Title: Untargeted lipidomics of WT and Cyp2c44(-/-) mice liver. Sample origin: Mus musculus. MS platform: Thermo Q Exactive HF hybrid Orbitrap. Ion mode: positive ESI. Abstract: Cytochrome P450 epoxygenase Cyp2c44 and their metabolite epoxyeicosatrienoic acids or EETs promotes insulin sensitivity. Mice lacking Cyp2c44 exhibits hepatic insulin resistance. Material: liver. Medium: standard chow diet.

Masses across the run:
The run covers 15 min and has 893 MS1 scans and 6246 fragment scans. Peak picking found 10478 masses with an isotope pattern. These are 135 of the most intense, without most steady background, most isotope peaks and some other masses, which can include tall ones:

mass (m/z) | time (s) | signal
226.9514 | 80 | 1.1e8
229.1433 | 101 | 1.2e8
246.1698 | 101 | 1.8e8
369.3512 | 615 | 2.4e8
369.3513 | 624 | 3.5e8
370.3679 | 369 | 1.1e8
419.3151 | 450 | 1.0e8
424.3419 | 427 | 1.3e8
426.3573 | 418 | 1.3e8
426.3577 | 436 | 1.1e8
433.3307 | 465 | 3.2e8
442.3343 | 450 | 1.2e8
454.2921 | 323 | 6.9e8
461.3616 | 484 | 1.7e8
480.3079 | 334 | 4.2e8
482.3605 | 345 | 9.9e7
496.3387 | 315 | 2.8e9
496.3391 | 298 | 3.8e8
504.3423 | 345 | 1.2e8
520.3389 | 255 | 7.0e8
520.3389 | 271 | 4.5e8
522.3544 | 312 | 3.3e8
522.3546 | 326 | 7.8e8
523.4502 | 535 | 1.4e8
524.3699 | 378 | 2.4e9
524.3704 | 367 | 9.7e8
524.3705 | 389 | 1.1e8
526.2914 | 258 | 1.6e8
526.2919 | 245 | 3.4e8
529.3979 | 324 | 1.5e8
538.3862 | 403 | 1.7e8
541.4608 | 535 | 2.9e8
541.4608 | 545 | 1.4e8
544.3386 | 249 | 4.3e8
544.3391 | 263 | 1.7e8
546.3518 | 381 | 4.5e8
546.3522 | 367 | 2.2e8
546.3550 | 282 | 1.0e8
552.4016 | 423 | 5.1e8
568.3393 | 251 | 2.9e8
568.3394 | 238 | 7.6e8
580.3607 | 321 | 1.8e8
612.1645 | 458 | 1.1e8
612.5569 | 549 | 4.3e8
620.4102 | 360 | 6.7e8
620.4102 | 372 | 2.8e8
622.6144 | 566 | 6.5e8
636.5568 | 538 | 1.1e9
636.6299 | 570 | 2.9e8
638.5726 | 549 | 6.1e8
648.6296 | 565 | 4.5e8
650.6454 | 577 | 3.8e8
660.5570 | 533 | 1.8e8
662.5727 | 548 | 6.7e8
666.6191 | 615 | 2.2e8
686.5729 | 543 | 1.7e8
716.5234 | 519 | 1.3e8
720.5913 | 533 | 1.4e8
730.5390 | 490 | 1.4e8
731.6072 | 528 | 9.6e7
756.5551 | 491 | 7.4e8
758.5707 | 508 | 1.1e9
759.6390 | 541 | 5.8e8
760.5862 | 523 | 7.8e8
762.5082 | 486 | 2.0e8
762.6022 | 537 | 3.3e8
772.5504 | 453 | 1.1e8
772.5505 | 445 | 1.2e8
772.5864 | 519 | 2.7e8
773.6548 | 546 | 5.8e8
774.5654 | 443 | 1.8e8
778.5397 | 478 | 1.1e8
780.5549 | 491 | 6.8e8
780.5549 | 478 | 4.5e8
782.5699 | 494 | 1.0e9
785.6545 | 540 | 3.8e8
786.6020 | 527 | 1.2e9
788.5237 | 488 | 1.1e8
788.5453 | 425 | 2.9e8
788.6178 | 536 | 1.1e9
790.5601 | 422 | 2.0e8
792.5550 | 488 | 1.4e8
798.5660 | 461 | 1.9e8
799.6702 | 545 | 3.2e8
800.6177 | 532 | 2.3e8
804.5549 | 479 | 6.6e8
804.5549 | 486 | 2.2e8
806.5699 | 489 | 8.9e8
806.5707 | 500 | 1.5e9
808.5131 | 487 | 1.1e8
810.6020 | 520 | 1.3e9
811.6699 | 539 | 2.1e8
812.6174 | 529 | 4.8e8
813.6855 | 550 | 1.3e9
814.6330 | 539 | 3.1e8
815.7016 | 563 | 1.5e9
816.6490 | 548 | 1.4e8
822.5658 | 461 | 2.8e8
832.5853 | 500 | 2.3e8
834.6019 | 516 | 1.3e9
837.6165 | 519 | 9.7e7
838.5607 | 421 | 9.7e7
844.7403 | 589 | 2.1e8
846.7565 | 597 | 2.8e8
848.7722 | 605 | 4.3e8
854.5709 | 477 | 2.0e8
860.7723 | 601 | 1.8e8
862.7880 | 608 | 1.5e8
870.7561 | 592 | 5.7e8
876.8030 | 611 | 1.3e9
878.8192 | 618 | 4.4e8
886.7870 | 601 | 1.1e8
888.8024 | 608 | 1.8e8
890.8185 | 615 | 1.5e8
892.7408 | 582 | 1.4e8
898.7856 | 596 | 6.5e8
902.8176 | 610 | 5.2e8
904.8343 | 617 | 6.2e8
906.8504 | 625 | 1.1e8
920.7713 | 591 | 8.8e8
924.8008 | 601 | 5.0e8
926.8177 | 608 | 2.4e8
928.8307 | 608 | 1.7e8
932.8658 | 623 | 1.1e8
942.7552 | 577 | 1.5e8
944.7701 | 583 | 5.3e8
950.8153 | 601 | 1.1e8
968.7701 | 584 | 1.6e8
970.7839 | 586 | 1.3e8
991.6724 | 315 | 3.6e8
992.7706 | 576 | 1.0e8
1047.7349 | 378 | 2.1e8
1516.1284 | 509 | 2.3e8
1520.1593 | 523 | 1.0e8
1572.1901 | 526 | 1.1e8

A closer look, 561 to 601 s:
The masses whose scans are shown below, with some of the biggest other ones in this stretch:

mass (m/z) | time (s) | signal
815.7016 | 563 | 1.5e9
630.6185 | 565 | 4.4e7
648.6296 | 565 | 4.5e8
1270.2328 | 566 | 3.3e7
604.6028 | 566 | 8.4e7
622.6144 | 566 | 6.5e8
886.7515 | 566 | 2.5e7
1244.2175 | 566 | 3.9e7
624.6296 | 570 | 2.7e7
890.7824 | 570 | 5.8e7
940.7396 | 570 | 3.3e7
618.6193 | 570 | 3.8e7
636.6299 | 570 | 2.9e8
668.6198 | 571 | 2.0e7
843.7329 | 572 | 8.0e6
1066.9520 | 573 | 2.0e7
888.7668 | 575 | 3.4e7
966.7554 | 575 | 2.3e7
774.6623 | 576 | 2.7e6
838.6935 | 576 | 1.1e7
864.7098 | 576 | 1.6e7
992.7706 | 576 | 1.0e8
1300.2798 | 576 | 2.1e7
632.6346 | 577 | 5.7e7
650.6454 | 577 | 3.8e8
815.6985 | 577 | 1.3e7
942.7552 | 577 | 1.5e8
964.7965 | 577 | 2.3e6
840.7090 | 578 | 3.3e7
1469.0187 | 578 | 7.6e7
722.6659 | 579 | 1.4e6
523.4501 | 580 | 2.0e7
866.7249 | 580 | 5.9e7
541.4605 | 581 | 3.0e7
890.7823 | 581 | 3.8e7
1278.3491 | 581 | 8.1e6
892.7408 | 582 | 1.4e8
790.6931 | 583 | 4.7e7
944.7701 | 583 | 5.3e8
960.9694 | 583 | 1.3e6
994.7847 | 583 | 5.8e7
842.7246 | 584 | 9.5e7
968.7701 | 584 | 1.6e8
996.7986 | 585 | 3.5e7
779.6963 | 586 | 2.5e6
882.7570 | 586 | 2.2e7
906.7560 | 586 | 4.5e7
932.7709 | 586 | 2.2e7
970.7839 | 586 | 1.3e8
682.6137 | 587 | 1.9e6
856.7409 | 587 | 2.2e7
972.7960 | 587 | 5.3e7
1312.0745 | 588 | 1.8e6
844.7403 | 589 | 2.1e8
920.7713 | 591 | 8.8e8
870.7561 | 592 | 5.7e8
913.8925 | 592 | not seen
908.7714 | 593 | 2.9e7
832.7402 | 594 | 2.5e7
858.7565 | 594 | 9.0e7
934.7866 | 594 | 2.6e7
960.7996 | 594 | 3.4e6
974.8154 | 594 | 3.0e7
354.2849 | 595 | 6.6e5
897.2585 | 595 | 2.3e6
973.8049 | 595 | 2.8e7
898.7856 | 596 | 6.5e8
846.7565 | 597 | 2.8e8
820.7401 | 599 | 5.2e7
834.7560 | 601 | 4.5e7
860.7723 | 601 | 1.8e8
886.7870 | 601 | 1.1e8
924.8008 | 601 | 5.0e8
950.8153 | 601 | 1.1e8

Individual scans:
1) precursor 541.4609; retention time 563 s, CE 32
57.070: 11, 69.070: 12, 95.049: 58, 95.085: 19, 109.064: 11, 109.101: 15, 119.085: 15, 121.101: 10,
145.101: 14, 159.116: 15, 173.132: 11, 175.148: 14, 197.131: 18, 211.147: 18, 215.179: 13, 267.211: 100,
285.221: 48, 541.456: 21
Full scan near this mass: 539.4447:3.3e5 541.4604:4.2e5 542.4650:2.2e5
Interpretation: Composition C36H61O3+; not identified further. Confidence 0.91.
Fragment ions:
541.456 = precursor
285.221 = C20H29O+
267.211 = C20H27+
215.179 = C16H23+
211.147 = C16H19+
197.131 = C15H17+
175.148 = C13H19+
173.132 = C13H17+
159.116 = C12H15+
145.101 = C11H13+
119.085 = C9H11+
109.101 = C8H13+
109.064 = C7H9O+
95.085 = C7H11+
95.049 = C6H7O+
69.070 = C5H9+
57.070 = C4H9+
Chance of each structure for C36H60O3 [M+H]+:
CCCCCCCCCCCCCCCC(=O)OCC=C(C)C=CC=C(C)C=CC12OC1(C)CCCC2(C)C 16%
not listed 84%

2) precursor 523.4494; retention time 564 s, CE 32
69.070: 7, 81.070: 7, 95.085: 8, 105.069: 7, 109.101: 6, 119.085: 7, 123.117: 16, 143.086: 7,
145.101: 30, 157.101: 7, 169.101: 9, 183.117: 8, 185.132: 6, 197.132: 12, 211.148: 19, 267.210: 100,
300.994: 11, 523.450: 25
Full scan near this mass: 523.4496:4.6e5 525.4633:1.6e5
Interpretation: Composition C36H59O2+; not identified further. Confidence 0.96.
Fragment ions:
523.450 = precursor
267.210 = C20H27+
211.148 = C16H19+
197.132 = C15H17+
185.132 = C14H17+
183.117 = C14H15+
169.101 = C13H13+
157.101 = C12H13+
145.101 = C11H13+
143.086 = C11H11+
119.085 = C9H11+
109.101 = C8H13+
105.069 = C8H9+
95.085 = C7H11+
81.070 = C6H9+
69.070 = C5H9+
Chance of each structure:
CCCCCCCCCCCCCCCC(=O)OCC=C(C)C=CC=C(C)C#CC1=C(C)CCCC1(C)C as [M+H]+ (in silico) 7%
CCCCCCCCCCCCCCCC(=O)OCC=C(C)C(O)C#CC(C)=CCC1=C(C)CCCC1(C)C as [M+H-H2O]+ 3%
not listed 90%

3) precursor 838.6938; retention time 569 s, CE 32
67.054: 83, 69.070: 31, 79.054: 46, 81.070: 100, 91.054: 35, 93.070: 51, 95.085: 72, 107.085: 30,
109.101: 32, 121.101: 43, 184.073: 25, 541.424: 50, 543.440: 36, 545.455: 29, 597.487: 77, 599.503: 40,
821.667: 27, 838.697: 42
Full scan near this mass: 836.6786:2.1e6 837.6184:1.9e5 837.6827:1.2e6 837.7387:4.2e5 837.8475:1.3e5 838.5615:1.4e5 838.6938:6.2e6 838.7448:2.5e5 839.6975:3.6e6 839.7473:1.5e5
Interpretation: Best ion formula, uncertain: C53H92NO6+.
Fragment ions:
838.697 = precursor
821.667 = C53H89O6+ (loss of NH3)
599.503 = C39H67O4+
597.487 = C39H65O4+
545.455 = C35H61O4+
543.440 = C35H59O4+
541.424 = C35H57O4+
109.101 = C8H13+
107.085 = C8H11+
95.085 = C7H11+
93.070 = C7H9+
91.054 = C7H7+
81.070 = C6H9+
79.054 = C6H7+
69.070 = C5H9+
67.054 = C5H7+

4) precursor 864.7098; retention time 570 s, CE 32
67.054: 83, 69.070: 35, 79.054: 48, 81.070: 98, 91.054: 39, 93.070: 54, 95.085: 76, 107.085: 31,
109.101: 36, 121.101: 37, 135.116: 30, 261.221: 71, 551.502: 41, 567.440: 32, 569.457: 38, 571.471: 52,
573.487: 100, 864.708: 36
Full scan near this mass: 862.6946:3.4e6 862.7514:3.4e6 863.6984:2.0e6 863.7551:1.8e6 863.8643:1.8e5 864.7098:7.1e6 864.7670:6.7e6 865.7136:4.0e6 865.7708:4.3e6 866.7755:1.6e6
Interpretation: Level 3: TG 52:8 | C55H90O6 | [M+NH4]+.
Fragment ions:
864.708 = precursor
573.487 = C37H65O4+
571.471 = C37H63O4+
569.457 = C37H61O4+
567.440 = C37H59O4+
551.502 = C35H67O4+
261.221 = C18H29O+
135.116 = C10H15+
109.101 = C8H13+
107.085 = C8H11+
95.085 = C7H11+
93.070 = C7H9+
91.054 = C7H7+
81.070 = C6H9+
79.054 = C6H7+
69.070 = C5H9+
67.054 = C5H7+

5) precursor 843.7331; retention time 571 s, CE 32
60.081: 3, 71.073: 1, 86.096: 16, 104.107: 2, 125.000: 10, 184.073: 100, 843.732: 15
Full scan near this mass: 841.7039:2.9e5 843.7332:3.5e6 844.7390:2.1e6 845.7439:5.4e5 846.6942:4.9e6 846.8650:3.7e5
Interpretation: [M+H]+ of SM 44:1;O2, C49H99N2O6P (rule-based lipid annotation).
Fragment ions:
843.732 = precursor
184.073 = C5H15NO4P+
125.000 = C2H6O4P+
86.096 = C5H12N+

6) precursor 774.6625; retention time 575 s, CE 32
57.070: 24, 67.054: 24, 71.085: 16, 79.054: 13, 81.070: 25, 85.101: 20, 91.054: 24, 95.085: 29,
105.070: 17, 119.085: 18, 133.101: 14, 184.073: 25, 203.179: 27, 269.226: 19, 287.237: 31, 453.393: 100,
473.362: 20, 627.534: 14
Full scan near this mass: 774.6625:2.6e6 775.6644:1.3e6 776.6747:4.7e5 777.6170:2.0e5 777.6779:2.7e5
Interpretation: Level 3: TG 45:4 | C48H84O6 | [M+NH4]+.
Fragment ions:
627.534 = C41H71O4+ (loss of C7H17NO2)
473.362 = C30H49O4+
453.393 = C28H53O4+
287.237 = C20H31O+
269.226 = C20H29+
203.179 = C15H23+
133.101 = C10H13+
119.085 = C9H11+
105.070 = C8H9+
95.085 = C7H11+
91.054 = C7H7+
85.101 = C6H13+
81.070 = C6H9+
79.054 = C6H7+
71.085 = C5H11+
67.054 = C5H7+
57.070 = C4H9+

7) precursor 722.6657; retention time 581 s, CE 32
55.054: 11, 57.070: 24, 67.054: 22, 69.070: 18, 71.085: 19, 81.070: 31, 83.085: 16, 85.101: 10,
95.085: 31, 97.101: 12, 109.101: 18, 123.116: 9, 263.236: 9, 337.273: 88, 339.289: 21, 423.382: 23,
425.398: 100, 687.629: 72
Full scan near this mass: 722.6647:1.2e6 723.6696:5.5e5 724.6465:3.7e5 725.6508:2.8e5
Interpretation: Level 3: DG 18:2_24:0 | C45H84O5 | [M+NH4]+.
Fragment ions:
687.629 = C45H83O4+ (loss of H2O + NH3)
425.398 = C27H53O3+
423.382 = C27H51O3+
339.289 = C21H39O3+
337.273 = C21H37O3+
263.236 = C18H31O+
109.101 = C8H13+
97.101 = C7H13+
95.085 = C7H11+
85.101 = C6H13+
83.085 = C6H11+
81.070 = C6H9+
71.085 = C5H11+
69.070 = C5H9+
67.054 = C5H7+
57.070 = C4H9+
55.054 = C4H7+

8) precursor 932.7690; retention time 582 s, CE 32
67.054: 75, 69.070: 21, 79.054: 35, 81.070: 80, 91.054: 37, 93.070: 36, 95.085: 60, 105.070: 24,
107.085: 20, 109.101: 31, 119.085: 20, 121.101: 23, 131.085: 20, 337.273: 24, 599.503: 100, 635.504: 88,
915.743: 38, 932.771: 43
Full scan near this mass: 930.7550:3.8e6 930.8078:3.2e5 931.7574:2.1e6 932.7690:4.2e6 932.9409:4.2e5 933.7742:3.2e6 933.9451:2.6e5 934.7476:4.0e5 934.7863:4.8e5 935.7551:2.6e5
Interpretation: Level 3: TG 57:9 | C60H98O6 | [M+NH4]+.
Fragment ions:
932.771 = precursor
915.743 = C60H99O6+ (loss of NH3)
635.504 = C42H67O4+
599.503 = C39H67O4+
337.273 = C21H37O3+
131.085 = C10H11+
119.085 = C9H11+
109.101 = C8H13+
107.085 = C8H11+
105.070 = C8H9+
95.085 = C7H11+
93.070 = C7H9+
91.054 = C7H7+
81.070 = C6H9+
79.054 = C6H7+
69.070 = C5H9+
67.054 = C5H7+

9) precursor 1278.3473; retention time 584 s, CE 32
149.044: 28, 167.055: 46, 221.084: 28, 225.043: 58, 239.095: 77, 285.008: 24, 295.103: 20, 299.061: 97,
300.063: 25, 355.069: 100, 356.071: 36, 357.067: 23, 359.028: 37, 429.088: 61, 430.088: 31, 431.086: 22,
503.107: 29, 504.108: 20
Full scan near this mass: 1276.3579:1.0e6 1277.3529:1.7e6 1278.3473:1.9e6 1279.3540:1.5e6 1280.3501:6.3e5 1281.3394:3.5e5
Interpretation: No confident match or formula.

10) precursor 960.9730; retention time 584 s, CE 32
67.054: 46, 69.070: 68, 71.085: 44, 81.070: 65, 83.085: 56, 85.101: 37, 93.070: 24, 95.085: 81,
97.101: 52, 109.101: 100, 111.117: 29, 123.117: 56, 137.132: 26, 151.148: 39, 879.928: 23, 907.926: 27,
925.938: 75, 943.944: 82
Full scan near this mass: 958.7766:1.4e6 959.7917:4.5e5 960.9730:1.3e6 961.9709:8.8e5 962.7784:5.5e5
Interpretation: Mass differences fit NH3 to 943.944, H2O + NH3 to 925.938. Small ions: 151.148 C11H19+, 137.132 C10H17+, 111.117 C8H15+, 109.101 C8H13+, 97.101 C7H13+, 95.085 C7H11+, 93.070 C7H9+, 85.101 C6H13+, 83.085 C6H11+, 81.070 C6H9+, 71.085 C5H11+, 69.070 C5H9+, 67.054 C5H7+.

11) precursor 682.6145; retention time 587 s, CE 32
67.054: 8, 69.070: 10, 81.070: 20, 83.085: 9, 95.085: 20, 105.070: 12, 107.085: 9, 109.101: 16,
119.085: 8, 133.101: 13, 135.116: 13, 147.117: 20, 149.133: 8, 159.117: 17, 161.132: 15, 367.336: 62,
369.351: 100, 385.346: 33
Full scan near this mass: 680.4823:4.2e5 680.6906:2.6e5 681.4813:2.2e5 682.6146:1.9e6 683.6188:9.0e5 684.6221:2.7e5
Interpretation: C45H80NO3+; most likely C45H76O3 as [M+NH4]+. No structure assigned. Confidence 0.74. Class: Steroids and steroid derivatives.
Fragment ions:
385.346 = C27H45O+
369.351 = C27H45+
367.336 = C27H43+
161.132 = C12H17+
159.117 = C12H15+
149.133 = C11H17+
147.117 = C11H15+
135.116 = C10H15+
133.101 = C10H13+
119.085 = C9H11+
109.101 = C8H13+
107.085 = C8H11+
105.070 = C8H9+
95.085 = C7H11+
83.085 = C6H11+
81.070 = C6H9+
69.070 = C5H9+
67.054 = C5H7+

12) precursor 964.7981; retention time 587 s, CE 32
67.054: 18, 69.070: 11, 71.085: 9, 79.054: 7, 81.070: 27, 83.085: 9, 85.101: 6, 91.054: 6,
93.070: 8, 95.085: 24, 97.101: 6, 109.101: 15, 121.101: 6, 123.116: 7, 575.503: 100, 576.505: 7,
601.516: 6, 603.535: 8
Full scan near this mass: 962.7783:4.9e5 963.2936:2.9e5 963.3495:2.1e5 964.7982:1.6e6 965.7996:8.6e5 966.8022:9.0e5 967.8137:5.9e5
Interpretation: Small ions: 109.101 C8H13+, 97.101 C7H13+, 95.085 C7H11+, 93.070 C7H9+, 91.054 C7H7+, 85.101 C6H13+, 83.085 C6H11+, 81.070 C6H9+, 79.054 C6H7+, 71.085 C5H11+, 69.070 C5H9+, 67.054 C5H7+.

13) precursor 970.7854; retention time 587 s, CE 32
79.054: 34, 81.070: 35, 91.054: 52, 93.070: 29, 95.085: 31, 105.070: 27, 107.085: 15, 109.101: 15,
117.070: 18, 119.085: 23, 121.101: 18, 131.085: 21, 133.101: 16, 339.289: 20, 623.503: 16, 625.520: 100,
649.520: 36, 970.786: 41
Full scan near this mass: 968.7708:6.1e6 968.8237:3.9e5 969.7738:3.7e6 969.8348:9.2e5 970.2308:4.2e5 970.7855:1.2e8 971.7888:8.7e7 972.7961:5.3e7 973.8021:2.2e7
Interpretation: [M+NH4]+ of TG 60:11, C63H100O6 (rule-based lipid annotation).
Fragment ions:
970.786 = precursor
649.520 = C43H69O4+
625.520 = C41H69O4+
623.503 = C41H67O4+
339.289 = C21H39O3+
133.101 = C10H13+
131.085 = C10H11+
119.085 = C9H11+
117.070 = C9H9+
109.101 = C8H13+
107.085 = C8H11+
105.070 = C8H9+
95.085 = C7H11+
93.070 = C7H9+
91.054 = C7H7+
81.070 = C6H9+
79.054 = C6H7+

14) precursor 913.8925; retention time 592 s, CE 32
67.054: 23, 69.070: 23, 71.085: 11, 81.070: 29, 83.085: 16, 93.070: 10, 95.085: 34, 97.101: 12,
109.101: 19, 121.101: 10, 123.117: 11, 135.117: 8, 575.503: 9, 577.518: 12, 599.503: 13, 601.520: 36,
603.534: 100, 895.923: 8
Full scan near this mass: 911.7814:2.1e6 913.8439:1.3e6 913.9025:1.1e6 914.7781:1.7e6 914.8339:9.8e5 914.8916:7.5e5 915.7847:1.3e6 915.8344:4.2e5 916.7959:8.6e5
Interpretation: Small ions: 135.117 C10H15+, 109.101 C8H13+, 97.101 C7H13+, 95.085 C7H11+, 93.070 C7H9+, 83.085 C6H11+, 81.070 C6H9+, 71.085 C5H11+, 69.070 C5H9+, 67.054 C5H7+.

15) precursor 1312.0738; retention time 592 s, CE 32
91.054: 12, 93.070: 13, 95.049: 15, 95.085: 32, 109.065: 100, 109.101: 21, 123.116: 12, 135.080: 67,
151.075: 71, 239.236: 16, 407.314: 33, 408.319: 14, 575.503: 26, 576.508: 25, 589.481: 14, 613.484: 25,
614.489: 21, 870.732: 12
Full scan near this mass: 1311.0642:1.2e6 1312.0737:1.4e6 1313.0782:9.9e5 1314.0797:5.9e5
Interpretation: Best ion formula, uncertain: C82H144NaO10+.
Fragment ions:
239.236 = C16H31O+
151.075 = C9H11O2+
135.080 = C9H11O+
109.101 = C8H13+
109.065 = C7H9O+
95.085 = C7H11+
95.049 = C6H7O+
93.070 = C7H9+
91.054 = C7H7+

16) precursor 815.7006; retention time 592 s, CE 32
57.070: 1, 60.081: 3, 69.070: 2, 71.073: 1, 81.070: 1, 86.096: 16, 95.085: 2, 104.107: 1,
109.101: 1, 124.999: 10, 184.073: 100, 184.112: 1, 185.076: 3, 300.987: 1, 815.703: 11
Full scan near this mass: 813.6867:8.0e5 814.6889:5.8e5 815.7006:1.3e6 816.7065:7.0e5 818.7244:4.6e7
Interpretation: [M+H]+ of SM 42:1;O2, C47H95N2O6P. Confidence 0.94.
Fragment ions:
815.703 = precursor
184.073 = C5H15NO4P+
124.999 = C2H6O4P+
86.096 = C5H12N+

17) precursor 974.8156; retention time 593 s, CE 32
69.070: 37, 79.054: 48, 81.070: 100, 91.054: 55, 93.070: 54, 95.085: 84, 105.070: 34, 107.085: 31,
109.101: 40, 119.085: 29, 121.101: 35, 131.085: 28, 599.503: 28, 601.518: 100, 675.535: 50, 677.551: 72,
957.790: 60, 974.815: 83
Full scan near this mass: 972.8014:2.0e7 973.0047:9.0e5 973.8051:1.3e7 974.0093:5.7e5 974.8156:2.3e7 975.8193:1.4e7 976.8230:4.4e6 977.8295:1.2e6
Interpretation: triacylglycerol; TG 60:9; C63H104O6; [M+NH4]+.
Fragment ions:
974.815 = precursor
957.790 = C63H105O6+ (loss of NH3)
677.551 = C45H73O4+
675.535 = C45H71O4+
601.518 = C39H69O4+
599.503 = C39H67O4+
131.085 = C10H11+
119.085 = C9H11+
109.101 = C8H13+
107.085 = C8H11+
105.070 = C8H9+
95.085 = C7H11+
93.070 = C7H9+
91.054 = C7H7+
81.070 = C6H9+
79.054 = C6H7+
69.070 = C5H9+

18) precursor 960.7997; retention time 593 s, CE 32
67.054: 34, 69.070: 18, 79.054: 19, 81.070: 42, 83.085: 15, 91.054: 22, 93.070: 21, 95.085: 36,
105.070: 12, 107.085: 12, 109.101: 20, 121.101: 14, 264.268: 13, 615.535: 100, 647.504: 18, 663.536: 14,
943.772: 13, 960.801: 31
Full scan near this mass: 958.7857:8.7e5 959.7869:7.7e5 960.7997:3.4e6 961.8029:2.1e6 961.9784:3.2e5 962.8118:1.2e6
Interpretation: Lipid: TG 59:9 (C62H102O6, [M+NH4]+).
Fragment ions:
960.801 = precursor
943.772 = C62H103O6+ (loss of NH3)
663.536 = C44H71O4+
647.504 = C43H67O4+
615.535 = C40H71O4+
264.268 = C18H34N+
109.101 = C8H13+
107.085 = C8H11+
105.070 = C8H9+
95.085 = C7H11+
93.070 = C7H9+
91.054 = C7H7+
83.085 = C6H11+
81.070 = C6H9+
79.054 = C6H7+
69.070 = C5H9+
67.054 = C5H7+

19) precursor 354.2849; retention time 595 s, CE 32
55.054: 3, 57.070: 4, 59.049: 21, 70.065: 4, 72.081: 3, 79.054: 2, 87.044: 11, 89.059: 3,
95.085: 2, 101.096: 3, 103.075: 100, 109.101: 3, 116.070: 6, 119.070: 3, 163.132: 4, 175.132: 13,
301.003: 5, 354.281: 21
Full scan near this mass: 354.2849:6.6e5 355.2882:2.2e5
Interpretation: C17H40NO6+; most likely C17H36O6 as [M+NH4]+. No structure assigned. Confidence 0.93. Class: Organooxygen compounds.
Fragment ions:
354.281 = precursor
175.132 = C9H19O3+
103.075 = C5H11O2+
87.044 = C4H7O2+
59.049 = C3H7O+
57.070 = C4H9+
Chance of each structure for C17H36O6 [M+NH4]+:
CCCCOCCOCCOCOCCOCCOCCCC 42%
not listed 58%

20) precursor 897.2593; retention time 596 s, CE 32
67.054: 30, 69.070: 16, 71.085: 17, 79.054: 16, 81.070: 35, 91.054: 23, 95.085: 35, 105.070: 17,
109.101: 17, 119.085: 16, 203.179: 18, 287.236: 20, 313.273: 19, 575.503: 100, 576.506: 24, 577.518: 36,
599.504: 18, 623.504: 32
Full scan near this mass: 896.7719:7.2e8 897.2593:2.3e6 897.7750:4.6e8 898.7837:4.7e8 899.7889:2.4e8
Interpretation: Small ions: 119.085 C9H11+, 109.101 C8H13+, 105.070 C8H9+, 95.085 C7H11+, 91.054 C7H7+, 81.070 C6H9+, 79.054 C6H7+, 71.085 C5H11+, 69.070 C5H9+, 67.054 C5H7+. Commonly read as 91.054 (benzyl or tropylium), though other structures fit. The spectrum may be mixed.

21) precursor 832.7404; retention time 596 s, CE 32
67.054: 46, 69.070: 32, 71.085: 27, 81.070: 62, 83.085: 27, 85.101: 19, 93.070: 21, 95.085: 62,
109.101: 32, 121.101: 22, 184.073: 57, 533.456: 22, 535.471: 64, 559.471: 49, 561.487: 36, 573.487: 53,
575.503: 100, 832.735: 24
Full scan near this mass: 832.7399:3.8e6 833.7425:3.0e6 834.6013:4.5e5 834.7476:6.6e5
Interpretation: The ion is best explained as C52H98NO6+.
Fragment ions:
832.735 = precursor
575.503 = C37H67O4+
573.487 = C37H65O4+
561.487 = C36H65O4+
559.471 = C36H63O4+
535.471 = C34H63O4+
533.456 = C34H61O4+
109.101 = C8H13+
95.085 = C7H11+
93.070 = C7H9+
85.101 = C6H13+
83.085 = C6H11+
81.070 = C6H9+
71.085 = C5H11+
69.070 = C5H9+
67.054 = C5H7+

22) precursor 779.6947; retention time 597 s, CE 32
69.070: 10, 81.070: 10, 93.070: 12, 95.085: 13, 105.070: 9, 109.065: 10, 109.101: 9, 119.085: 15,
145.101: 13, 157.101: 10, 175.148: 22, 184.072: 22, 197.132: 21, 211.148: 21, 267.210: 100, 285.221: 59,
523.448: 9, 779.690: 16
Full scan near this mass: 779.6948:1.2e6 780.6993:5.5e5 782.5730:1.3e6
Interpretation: Best ion formula, uncertain: C48H92NO6+.

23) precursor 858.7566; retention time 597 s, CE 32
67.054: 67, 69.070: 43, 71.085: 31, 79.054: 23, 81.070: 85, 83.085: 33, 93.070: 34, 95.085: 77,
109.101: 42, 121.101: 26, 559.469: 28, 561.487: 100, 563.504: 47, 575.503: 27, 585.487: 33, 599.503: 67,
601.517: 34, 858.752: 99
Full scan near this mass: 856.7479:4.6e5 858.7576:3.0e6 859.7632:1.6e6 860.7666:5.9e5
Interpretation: Lipid: TG 51:4 (C54H96O6, [M+NH4]+).
Fragment ions:
858.752 = precursor
601.517 = C39H69O4+
599.503 = C39H67O4+
585.487 = C38H65O4+
575.503 = C37H67O4+
563.504 = C36H67O4+
561.487 = C36H65O4+
559.469 = C36H63O4+
109.101 = C8H13+
95.085 = C7H11+
93.070 = C7H9+
83.085 = C6H11+
81.070 = C6H9+
79.054 = C6H7+
71.085 = C5H11+
69.070 = C5H9+
67.054 = C5H7+

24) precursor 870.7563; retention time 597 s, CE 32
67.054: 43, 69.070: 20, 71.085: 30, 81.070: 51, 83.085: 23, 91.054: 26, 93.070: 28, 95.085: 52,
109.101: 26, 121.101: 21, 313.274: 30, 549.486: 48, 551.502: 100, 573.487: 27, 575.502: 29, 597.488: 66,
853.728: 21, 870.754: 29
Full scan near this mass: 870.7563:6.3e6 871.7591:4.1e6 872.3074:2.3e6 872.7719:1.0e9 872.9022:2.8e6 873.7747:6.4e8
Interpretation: Lipid: TG 52:5 (C55H96O6, [M+NH4]+). Only the total of carbons and double bonds is known.
Fragment ions:
870.754 = precursor
853.728 = C55H97O6+ (loss of NH3)
597.488 = C39H65O4+
575.502 = C37H67O4+
573.487 = C37H65O4+
551.502 = C35H67O4+
549.486 = C35H65O4+
313.274 = C19H37O3+
109.101 = C8H13+
95.085 = C7H11+
93.070 = C7H9+
91.054 = C7H7+
83.085 = C6H11+
81.070 = C6H9+
71.085 = C5H11+
69.070 = C5H9+
67.054 = C5H7+

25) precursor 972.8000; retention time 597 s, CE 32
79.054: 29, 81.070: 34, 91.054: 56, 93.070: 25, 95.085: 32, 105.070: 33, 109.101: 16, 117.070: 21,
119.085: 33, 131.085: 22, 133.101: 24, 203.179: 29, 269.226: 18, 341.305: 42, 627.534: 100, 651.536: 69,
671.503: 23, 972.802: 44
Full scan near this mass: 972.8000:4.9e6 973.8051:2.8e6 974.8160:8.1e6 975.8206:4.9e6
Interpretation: C63H106NO6+; most likely C63H102O6 as [M+NH4]+. No structure assigned. Confidence 0.99.
Fragment ions:
972.802 = precursor
671.503 = C45H67O4+
651.536 = C43H71O4+
627.534 = C41H71O4+
341.305 = C21H41O3+
269.226 = C20H29+
203.179 = C15H23+
133.101 = C10H13+
131.085 = C10H11+
119.085 = C9H11+
117.070 = C9H9+
109.101 = C8H13+
105.070 = C8H9+
95.085 = C7H11+
93.070 = C7H9+
91.054 = C7H7+
81.070 = C6H9+
79.054 = C6H7+

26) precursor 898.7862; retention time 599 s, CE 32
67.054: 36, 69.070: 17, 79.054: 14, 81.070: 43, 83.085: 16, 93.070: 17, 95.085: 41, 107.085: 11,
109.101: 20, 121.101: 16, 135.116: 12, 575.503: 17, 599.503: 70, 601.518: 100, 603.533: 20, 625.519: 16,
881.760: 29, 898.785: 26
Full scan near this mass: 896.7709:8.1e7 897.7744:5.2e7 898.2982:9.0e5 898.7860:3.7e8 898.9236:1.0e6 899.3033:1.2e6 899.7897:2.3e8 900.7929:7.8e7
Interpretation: [M+NH4]+ of TG 54:5, C57H100O6 (rule-based lipid annotation).
Fragment ions:
898.785 = precursor
881.760 = C57H101O6+ (loss of NH3)
625.519 = C41H69O4+
603.533 = C39H71O4+
601.518 = C39H69O4+
599.503 = C39H67O4+
575.503 = C37H67O4+
135.116 = C10H15+
109.101 = C8H13+
107.085 = C8H11+
95.085 = C7H11+
93.070 = C7H9+
83.085 = C6H11+
81.070 = C6H9+
79.054 = C6H7+
69.070 = C5H9+
67.054 = C5H7+

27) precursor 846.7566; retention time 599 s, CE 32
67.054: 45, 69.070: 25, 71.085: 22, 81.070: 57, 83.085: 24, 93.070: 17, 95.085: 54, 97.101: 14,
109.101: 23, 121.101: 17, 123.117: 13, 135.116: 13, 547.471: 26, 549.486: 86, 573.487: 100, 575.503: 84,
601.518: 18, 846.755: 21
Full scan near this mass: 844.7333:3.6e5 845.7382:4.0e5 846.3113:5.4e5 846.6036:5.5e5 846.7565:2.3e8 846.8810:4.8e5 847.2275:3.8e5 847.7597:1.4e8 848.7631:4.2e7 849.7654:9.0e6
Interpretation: Lipid: TG 50:3 (C53H96O6, [M+NH4]+).
Fragment ions:
846.755 = precursor
601.518 = C39H69O4+
575.503 = C37H67O4+
573.487 = C37H65O4+
549.486 = C35H65O4+
547.471 = C35H63O4+
135.116 = C10H15+
109.101 = C8H13+
97.101 = C7H13+
95.085 = C7H11+
93.070 = C7H9+
83.085 = C6H11+
81.070 = C6H9+
71.085 = C5H11+
69.070 = C5H9+
67.054 = C5H7+

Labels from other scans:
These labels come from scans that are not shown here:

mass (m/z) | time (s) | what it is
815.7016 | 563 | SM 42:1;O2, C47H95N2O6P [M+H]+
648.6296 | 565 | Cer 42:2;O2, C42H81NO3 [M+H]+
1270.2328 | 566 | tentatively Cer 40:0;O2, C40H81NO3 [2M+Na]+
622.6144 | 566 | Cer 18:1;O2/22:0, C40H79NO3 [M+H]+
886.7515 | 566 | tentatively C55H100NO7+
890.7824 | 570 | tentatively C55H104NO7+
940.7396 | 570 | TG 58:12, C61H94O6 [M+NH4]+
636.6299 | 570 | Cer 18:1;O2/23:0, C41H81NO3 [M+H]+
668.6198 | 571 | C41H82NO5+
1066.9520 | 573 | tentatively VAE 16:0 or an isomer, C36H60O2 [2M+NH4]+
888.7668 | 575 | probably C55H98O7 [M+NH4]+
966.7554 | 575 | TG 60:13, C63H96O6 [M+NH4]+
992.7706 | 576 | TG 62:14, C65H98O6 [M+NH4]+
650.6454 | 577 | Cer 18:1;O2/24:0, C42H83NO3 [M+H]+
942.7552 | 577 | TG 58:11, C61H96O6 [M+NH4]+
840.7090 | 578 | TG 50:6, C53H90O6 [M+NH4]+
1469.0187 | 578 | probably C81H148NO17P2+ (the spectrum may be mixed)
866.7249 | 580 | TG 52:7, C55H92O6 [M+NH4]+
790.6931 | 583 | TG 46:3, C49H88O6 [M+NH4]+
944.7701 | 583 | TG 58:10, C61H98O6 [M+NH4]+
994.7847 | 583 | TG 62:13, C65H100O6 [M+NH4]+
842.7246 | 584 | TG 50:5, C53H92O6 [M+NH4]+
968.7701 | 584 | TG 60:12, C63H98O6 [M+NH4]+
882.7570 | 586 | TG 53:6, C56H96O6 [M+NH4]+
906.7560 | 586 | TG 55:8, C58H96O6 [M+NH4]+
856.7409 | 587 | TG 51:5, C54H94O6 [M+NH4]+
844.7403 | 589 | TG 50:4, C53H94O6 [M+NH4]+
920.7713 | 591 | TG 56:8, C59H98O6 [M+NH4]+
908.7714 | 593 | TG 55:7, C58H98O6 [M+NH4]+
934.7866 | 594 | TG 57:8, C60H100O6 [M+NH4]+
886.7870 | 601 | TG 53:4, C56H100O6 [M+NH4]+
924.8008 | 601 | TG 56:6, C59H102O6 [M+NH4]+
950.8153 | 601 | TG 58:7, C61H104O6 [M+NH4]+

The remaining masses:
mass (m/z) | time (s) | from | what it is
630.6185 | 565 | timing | probably [M+H-H2O]+ of the molecule that gives 648.6296 (Cer 42:2;O2)
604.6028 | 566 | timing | probably [M+H-H2O]+ of the molecule that gives 622.6144 (Cer 18:1;O2/22:0)
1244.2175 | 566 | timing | probably [2M+H]+ of the molecule that gives 622.6144 (Cer 18:1;O2/22:0)
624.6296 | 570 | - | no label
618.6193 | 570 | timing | probably [M+H-H2O]+ of the molecule that gives 636.6299 (Cer 18:1;O2/23:0)
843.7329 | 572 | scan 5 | SM 44:1;O2, C49H99N2O6P [M+H]+
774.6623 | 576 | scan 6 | TG 45:4, C48H84O6 [M+NH4]+
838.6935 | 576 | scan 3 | tentatively C53H92NO6+
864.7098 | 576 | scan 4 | TG 52:8, C55H90O6 [M+NH4]+
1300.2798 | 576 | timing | probably [2M+H]+ of the molecule that gives 650.6454 (Cer 18:1;O2/24:0)
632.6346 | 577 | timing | probably [M+H-H2O]+ of the molecule that gives 650.6454 (Cer 18:1;O2/24:0)
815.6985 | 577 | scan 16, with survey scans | probably an isotope peak of 814.6940, and not the ion that its scan alone suggests
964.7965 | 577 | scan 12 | no label
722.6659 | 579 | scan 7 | DG 18:2_24:0, C45H84O5 [M+NH4]+
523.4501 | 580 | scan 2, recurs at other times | C36H59O2+ (perhaps background, or a peak's tail)
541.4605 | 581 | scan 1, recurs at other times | C36H61O3+ (perhaps background, or a peak's tail)
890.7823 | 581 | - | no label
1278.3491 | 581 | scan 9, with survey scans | probably an isotope peak of 1277.3513
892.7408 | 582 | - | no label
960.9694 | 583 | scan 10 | no label
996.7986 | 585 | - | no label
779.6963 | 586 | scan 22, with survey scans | probably an isotope peak of 778.6931
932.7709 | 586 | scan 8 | TG 57:9, C60H98O6 [M+NH4]+
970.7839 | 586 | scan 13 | TG 60:11, C63H100O6 [M+NH4]+
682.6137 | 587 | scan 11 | probably C45H76O3 [M+NH4]+
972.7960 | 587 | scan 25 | probably C63H102O6 [M+NH4]+
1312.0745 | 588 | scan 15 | tentatively C82H144NaO10+
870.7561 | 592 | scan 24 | TG 52:5, C55H96O6 [M+NH4]+
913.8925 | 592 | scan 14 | no label
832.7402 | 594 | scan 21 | C52H98NO6+
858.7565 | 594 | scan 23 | TG 51:4, C54H96O6 [M+NH4]+
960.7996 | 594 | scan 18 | TG 59:9, C62H102O6 [M+NH4]+
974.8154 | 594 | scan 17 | TG 60:9, C63H104O6 [M+NH4]+
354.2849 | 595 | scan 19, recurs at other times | probably C17H36O6 [M+NH4]+ (perhaps background, or a peak's tail)
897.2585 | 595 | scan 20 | no label
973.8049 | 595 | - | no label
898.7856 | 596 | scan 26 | TG 54:5, C57H100O6 [M+NH4]+
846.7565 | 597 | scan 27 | TG 50:3, C53H96O6 [M+NH4]+
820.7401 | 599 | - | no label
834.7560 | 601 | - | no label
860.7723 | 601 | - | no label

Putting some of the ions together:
- At 565 s, 2 masses probably come from one molecule, Cer 42:2;O2 (C42H81NO3): 648.6296 [M+H]+ and 630.6185 [M+H-H2O]+.
- At 566 s, 3 masses probably come from one molecule, Cer 18:1;O2/22:0 (C40H79NO3): 622.6144 [M+H]+, 604.6028 [M+H-H2O]+ and 1244.2175 [2M+H]+.
- At 570 s, 2 masses probably come from one molecule, Cer 18:1;O2/23:0 (C41H81NO3): 636.6299 [M+H]+ and 618.6193 [M+H-H2O]+.
- At 577 s, 3 masses probably come from one molecule, Cer 18:1;O2/24:0 (C42H83NO3): 650.6454 [M+H]+, 632.6346 [M+H-H2O]+ and 1300.2798 [2M+H]+.